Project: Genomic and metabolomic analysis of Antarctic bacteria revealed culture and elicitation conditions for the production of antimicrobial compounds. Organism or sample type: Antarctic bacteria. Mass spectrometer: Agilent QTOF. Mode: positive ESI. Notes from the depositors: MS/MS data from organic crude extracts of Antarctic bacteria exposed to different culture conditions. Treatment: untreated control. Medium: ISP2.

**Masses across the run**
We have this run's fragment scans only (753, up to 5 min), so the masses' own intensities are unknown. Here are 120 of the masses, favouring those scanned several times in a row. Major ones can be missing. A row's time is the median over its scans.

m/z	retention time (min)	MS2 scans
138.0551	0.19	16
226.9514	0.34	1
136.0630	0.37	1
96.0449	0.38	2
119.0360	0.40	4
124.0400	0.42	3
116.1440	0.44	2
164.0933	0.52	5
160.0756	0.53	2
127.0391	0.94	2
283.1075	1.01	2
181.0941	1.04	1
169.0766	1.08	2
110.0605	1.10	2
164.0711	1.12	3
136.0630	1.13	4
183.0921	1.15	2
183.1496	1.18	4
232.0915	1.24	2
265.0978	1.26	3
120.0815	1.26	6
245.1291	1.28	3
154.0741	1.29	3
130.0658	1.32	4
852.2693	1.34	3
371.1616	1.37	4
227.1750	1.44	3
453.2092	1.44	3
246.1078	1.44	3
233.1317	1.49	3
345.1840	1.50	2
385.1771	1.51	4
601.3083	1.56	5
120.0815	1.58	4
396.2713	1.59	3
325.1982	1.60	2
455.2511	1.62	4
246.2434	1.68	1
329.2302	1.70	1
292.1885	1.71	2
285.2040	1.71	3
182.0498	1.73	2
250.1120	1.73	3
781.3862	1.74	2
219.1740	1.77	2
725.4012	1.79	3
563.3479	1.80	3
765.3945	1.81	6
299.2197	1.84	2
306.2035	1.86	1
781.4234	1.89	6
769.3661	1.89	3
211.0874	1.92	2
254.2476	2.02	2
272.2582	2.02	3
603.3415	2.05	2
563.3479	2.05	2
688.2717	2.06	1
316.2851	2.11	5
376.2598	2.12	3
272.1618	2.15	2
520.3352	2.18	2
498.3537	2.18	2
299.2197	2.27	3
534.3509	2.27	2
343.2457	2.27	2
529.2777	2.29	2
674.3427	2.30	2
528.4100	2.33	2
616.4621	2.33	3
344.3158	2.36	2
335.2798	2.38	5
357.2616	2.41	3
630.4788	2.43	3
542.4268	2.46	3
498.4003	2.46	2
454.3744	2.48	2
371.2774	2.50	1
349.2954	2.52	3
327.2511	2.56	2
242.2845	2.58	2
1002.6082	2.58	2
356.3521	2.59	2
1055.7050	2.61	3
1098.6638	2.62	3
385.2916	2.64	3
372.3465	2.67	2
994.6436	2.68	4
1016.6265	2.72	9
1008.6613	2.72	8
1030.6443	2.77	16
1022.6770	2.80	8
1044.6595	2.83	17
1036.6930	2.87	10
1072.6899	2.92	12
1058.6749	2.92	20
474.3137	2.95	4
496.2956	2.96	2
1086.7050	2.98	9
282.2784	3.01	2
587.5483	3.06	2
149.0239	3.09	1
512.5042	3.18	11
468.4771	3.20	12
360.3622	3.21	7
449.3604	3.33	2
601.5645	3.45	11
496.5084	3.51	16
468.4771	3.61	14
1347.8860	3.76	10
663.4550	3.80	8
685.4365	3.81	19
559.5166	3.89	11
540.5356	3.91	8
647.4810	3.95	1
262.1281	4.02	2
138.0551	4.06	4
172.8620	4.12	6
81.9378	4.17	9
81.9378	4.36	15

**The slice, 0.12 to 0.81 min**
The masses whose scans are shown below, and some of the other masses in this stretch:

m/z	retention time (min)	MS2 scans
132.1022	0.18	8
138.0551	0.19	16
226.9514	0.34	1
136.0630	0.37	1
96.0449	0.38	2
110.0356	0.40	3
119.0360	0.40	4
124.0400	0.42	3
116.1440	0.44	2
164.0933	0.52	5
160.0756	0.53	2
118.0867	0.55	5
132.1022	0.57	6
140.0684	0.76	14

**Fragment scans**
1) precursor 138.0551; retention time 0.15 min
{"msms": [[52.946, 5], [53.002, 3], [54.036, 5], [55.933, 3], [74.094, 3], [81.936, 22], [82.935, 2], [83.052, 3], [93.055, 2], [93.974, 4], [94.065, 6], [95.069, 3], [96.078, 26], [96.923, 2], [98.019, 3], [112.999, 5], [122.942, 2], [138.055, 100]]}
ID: Best ion formula, uncertain: C7H8NO2+.

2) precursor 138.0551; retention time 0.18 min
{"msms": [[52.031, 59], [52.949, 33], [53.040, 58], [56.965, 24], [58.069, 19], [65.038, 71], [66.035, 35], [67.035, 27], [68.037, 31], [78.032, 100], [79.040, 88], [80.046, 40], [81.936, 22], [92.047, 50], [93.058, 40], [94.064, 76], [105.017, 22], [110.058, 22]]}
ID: Tentatively Trigonelline, C[n+]1cccc(C(=O)[O-])c1 (C7H8NO2, [M]+). Likely class: Pyridines and derivatives. A better scan would help confirm this.
Peak formulas, by exact mass: 94.064 C6H8N+; 78.032 C5H4N+; 66.035 C4H4N+; 65.038 C5H5+
Ranked candidates: Trigonelline, C[n+]1cccc(C(=O)[O-])c1 as [M]+, p=54%; Homarine, C[n+]1ccccc1C(=O)[O-] as [M+H]+, p=7%; other, p=39%

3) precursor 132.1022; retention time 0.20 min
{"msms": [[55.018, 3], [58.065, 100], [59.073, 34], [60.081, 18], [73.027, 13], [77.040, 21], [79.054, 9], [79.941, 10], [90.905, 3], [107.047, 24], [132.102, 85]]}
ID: Ion C6H14NO2+, likely [M+H]+ of C6H13NO2; structure open.
Peak formulas, by exact mass: 132.102 C6H14NO2+ precursor; 79.054 C6H7+; 73.027 C3H5O2+; 60.081 C3H10N+; 58.065 C3H8N+
Ranked candidates for C6H13NO2 [M+H]+: Beta-alanine betaine, C[N+](C)(C)CCC(=O)[O-], p=56%; other, p=44%

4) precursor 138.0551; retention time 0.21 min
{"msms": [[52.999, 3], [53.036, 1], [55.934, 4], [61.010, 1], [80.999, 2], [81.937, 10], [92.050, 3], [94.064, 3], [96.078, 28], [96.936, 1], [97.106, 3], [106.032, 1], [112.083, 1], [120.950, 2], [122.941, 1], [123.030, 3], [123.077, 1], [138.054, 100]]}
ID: The ion is C7H8NO2+. A better scan would help confirm this.

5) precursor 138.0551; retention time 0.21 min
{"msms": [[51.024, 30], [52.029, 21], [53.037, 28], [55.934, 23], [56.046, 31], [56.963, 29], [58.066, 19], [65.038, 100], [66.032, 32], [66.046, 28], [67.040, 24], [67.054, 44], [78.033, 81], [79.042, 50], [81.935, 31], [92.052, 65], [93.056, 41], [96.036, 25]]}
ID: Tentatively Trigonelline, C[n+]1cccc(C(=O)[O-])c1 (C7H8NO2, [M]+). Likely class: Pyridines and derivatives. A better scan would help confirm this.
Peak formulas, by exact mass: 78.033 C5H4N+; 67.054 C5H7+; 66.032 C4H4N+; 65.038 C5H5+; 53.037 C4H5+; 51.024 C4H3+
Ranked candidates: Trigonelline, C[n+]1cccc(C(=O)[O-])c1 as [M]+, p=54%; Homarine, C[n+]1ccccc1C(=O)[O-] as [M+H]+, p=7%; other, p=39%

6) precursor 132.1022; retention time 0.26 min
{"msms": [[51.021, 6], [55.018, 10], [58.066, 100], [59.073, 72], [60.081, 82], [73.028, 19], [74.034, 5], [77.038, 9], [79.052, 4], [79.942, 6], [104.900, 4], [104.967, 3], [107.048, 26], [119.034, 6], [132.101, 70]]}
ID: Ion C6H14NO2+, likely [M+H]+ of C6H13NO2; structure open.
Peak formulas, by exact mass: 132.101 C6H14NO2+ precursor; 73.028 C3H5O2+; 60.081 C3H10N+; 58.066 C3H8N+; 55.018 C3H3O+; 51.021 C4H3+
Ranked candidates for C6H13NO2 [M+H]+: Beta-alanine betaine, C[N+](C)(C)CCC(=O)[O-], p=55%; other, p=45%

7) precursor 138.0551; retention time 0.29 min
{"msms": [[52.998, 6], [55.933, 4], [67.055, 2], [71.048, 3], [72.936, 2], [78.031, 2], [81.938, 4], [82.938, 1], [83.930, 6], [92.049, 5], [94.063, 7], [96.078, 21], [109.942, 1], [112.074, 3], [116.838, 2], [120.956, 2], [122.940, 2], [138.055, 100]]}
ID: Best ion formula, uncertain: C7H8NO2+.

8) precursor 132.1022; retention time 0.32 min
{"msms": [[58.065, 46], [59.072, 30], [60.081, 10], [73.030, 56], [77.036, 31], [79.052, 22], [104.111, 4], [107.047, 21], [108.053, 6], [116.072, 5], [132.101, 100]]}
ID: Ion C6H14NO2+, likely [M+H]+ of C6H13NO2; structure open.

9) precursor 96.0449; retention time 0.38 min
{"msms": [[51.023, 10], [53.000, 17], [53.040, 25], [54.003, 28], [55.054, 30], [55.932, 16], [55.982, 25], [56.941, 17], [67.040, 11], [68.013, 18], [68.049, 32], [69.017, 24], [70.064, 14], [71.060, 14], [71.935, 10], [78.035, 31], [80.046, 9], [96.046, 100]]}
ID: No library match. No confident formula. Losses from the precursor: H2O to 78.035, CO to 68.049, C2H4 to 68.013, HNCO to 53.040. Small ions: 68.049 C4H6N+, 68.013 C3H2NO+, 53.040 C4H5+, 51.023 C4H3+.

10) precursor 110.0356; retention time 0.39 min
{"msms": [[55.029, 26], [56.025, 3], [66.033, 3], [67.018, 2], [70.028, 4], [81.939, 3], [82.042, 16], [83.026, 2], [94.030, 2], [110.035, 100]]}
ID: Ion C4H4N3O+, likely [M+H]+ of C4H3N3O; structure open. A better scan would help confirm this.
Peak formulas, by exact mass: 110.035 C4H4N3O+ precursor; 70.028 C3H4NO+; 55.029 C2H3N2+

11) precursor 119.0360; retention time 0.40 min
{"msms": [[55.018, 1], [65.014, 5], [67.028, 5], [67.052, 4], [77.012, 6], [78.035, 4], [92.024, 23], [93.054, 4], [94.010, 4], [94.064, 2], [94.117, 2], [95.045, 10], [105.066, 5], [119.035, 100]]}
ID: The ion is C5H3N4+. A better scan would help confirm this.

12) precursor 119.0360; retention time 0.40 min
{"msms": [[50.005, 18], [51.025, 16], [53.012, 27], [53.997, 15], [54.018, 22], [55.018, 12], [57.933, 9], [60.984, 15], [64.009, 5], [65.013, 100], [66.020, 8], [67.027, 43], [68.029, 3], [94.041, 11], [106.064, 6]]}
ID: The ion is C5H3N4+. A better scan would help confirm this. Some main peaks are unassigned, so the spectrum may be mixed.

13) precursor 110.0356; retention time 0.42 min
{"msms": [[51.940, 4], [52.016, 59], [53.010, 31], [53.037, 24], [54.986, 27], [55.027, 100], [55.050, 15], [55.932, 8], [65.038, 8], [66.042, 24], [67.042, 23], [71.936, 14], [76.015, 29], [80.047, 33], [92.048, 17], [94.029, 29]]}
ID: Best ion formula, uncertain: C4H4N3O+. A better scan would help confirm this. Some main peaks are unassigned, so the spectrum may be mixed.

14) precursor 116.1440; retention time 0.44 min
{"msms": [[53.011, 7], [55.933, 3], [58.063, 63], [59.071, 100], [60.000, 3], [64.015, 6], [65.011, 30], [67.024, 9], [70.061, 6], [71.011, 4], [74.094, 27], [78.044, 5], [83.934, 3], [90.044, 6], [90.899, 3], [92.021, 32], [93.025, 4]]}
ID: The ion is C7H18N+. A better scan would help confirm this. Some main peaks are unassigned, so the spectrum may be mixed.

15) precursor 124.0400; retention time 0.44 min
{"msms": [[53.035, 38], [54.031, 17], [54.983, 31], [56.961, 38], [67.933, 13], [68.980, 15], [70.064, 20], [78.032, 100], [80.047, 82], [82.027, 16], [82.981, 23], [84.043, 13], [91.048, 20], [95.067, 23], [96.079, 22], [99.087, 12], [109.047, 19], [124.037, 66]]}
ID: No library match. No confident formula.

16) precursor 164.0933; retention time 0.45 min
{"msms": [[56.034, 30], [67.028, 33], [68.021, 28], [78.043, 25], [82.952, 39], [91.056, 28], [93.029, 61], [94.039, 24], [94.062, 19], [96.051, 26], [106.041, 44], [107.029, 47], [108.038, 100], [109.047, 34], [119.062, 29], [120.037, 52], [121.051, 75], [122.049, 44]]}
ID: The ion is C7H10N5+. A better scan would help confirm this. Some main peaks are unassigned, so the spectrum may be mixed.

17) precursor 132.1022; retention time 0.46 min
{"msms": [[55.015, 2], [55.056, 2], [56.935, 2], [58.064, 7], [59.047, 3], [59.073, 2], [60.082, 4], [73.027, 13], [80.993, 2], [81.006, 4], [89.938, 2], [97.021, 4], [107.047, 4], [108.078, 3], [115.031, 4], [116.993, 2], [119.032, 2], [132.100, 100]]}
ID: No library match. No confident formula. Small ions: 73.027 C3H5O2+, 60.082 C3H10N+, 58.064 C3H8N+.

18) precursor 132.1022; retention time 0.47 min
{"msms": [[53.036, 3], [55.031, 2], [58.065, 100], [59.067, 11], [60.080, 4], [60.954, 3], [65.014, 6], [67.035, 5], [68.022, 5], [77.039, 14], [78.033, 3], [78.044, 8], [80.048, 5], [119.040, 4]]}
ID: The ion is C6H14NO2+. A better scan would help confirm this.
Peak formulas, by exact mass: 58.065 C3H8N+

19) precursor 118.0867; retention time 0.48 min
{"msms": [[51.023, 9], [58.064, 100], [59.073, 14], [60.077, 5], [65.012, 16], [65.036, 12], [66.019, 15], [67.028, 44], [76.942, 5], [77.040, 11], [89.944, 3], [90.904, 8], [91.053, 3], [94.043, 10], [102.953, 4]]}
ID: The ion is C5H12NO2+. A better scan would help confirm this.
Peak formulas, by exact mass: 58.064 C3H8N+; 51.023 C4H3+

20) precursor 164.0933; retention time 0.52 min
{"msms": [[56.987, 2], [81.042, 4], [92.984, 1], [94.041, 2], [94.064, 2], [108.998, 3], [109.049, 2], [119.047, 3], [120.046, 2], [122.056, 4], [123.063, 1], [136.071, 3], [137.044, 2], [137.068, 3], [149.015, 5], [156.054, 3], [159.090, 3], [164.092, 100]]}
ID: The ion is C7H10N5+. A better scan would help confirm this.

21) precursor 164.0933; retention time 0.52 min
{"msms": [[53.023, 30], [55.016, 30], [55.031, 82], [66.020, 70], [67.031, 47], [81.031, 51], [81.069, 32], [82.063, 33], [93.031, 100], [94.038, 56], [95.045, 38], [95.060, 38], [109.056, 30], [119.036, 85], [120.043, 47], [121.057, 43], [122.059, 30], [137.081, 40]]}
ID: Tentatively 6-dimethylaminopurine, CN(C)c1ncnc2nc[nH]c12 (C7H9N5, [M+H]+).
Peak formulas, by exact mass: 137.081 C6H9N4+; 119.036 C5H3N4+; 95.060 C5H7N2+; 82.063 C5H8N+
Ranked candidates: 6-dimethylaminopurine, CN(C)c1ncnc2nc[nH]c12 as [M+H]+, p=58%; 3,9-dimethyladenine, Cn1cnc2c(N)nc[n+](C)c21 as [M]+, p=4%; other, p=38%

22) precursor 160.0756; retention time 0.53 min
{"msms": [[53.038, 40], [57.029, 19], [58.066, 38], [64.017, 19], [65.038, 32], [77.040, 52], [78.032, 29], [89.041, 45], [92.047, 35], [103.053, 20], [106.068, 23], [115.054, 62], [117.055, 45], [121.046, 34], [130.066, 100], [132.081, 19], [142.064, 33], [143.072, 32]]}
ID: Ion C10H10NO+, likely [M+H]+ of C10H9NO; structure open.
Peak formulas, by exact mass: 142.064 C10H8N+; 132.081 C9H10N+; 130.066 C9H8N+; 115.054 C9H7+; 103.053 C8H7+; 78.032 C5H4N+; 65.038 C5H5+; 64.017 C4H2N+; 53.038 C4H5+
Ranked candidates for C10H9NO [M+H]+: 8-Hydroxyquinaldine, Cc1ccc2cccc(O)c2n1, p=25%; quinolin-4-ylmethanol, OCc1ccnc2ccccc12, p=4%; 6H-quinolizine-2-carbaldehyde, O=CC1=CC2=CC=CCN2C=C1, p=3%; other, p=68%

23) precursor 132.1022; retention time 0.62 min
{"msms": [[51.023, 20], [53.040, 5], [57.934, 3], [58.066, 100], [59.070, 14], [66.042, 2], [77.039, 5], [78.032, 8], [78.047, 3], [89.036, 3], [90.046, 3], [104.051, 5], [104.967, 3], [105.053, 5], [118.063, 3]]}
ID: The ion is C6H14NO2+. A better scan would help confirm this.
Peak formulas, by exact mass: 58.066 C3H8N+; 53.040 C4H5+; 51.023 C4H3+

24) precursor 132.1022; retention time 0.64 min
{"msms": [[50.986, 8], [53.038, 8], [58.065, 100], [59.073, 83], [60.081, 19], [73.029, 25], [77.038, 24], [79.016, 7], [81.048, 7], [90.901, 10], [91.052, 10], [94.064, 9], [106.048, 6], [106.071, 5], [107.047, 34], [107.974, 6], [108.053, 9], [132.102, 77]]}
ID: The ion is C6H14NO2+. A better scan would help confirm this.
Peak formulas, by exact mass: 132.102 C6H14NO2+ precursor; 73.029 C3H5O2+; 60.081 C3H10N+; 58.065 C3H8N+; 53.038 C4H5+
Ranked candidates: (2-hydroxy-3-oxopropyl)-trimethylazanium, C[N+](C)(C)CC(O)C=O as [M]+, p=16%; Beta-alanine betaine, C[N+](C)(C)CCC(=O)[O-] as [M+H]+, p=7%; other, p=77%

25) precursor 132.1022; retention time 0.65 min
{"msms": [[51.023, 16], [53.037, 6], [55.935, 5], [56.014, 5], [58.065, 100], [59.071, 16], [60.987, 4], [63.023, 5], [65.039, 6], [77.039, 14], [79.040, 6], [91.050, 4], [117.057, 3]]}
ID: Ion C6H14NO2+, likely [M+H]+ of C6H13NO2; structure open.
Peak formulas, by exact mass: 65.039 C5H5+; 63.023 C5H3+; 58.065 C3H8N+; 56.014 C2H2NO+; 53.037 C4H5+; 51.023 C4H3+
Ranked candidates: Alanine betaine, CC(C(=O)[O-])[N+](C)(C)C as [M+H]+, p=29%; (2-methoxy-2-oxoethyl)-trimethylazanium, COC(=O)C[N+](C)(C)C as [M]+, p=7%; Beta-alanine betaine, C[N+](C)(C)CCC(=O)[O-] as [M+H]+, p=4%; (3-hydroxy-2-oxopropyl)-trimethylazanium, C[N+](C)(C)CC(=O)CO as [M]+, p=4%; other, p=56%

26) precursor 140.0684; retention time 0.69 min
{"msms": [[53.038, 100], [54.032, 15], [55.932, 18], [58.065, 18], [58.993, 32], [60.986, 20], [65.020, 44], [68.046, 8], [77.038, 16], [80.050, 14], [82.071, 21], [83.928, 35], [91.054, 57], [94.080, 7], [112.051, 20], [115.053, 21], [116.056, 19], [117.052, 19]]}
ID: Best ion formula, uncertain: C5H11NNaO2+. Another ion of the same compound would help confirm this. Some main peaks are unassigned, so the spectrum may be mixed.

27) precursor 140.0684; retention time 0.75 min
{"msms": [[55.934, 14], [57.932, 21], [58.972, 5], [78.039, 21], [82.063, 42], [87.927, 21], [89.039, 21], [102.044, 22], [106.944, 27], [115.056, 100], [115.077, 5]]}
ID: Best ion formula, uncertain: C5H11NNaO2+. A better scan would help confirm this. Some main peaks are unassigned, so the spectrum may be mixed.

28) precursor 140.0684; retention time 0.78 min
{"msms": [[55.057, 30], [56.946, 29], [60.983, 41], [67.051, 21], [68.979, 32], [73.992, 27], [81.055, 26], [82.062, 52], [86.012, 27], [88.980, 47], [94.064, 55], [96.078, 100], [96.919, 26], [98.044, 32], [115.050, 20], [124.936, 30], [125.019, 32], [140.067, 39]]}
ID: Best ion formula, uncertain: C5H11NNaO2+. A better scan would help confirm this. Some main peaks are unassigned, so the spectrum may be mixed.

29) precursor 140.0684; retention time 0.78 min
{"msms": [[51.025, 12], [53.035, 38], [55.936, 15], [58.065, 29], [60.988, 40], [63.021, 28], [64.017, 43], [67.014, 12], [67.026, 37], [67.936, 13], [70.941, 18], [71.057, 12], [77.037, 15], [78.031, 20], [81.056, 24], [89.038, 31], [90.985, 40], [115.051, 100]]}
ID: Best ion formula, uncertain: C5H11NNaO2+. Another ion of the same compound would help confirm this. Some main peaks are unassigned, so the spectrum may be mixed.

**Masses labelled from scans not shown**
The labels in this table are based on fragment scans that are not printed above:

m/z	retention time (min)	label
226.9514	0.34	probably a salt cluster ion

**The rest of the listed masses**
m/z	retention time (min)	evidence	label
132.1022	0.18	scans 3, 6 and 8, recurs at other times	probably C6H13NO2 [M+H]+ (perhaps background, or a peak's tail)
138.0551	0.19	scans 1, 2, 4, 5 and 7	tentatively Trigonelline, C7H8NO2 [M]+
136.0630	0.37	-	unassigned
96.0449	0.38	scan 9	unassigned
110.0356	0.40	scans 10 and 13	probably C4H3N3O [M+H]+
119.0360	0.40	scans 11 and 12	probably C5H3N4+
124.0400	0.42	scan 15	unassigned
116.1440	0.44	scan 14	probably C7H18N+ (the spectrum may be mixed)
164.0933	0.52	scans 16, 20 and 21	tentatively 6-dimethylaminopurine, C7H9N5 [M+H]+
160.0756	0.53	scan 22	probably C10H9NO [M+H]+
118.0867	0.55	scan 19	probably C5H12NO2+
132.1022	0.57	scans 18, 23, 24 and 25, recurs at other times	probably C6H13NO2 [M+H]+ (perhaps background, or a peak's tail)
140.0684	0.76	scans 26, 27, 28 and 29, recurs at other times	tentatively C5H11NNaO2+ (the spectrum may be mixed) (perhaps background, or a peak's tail)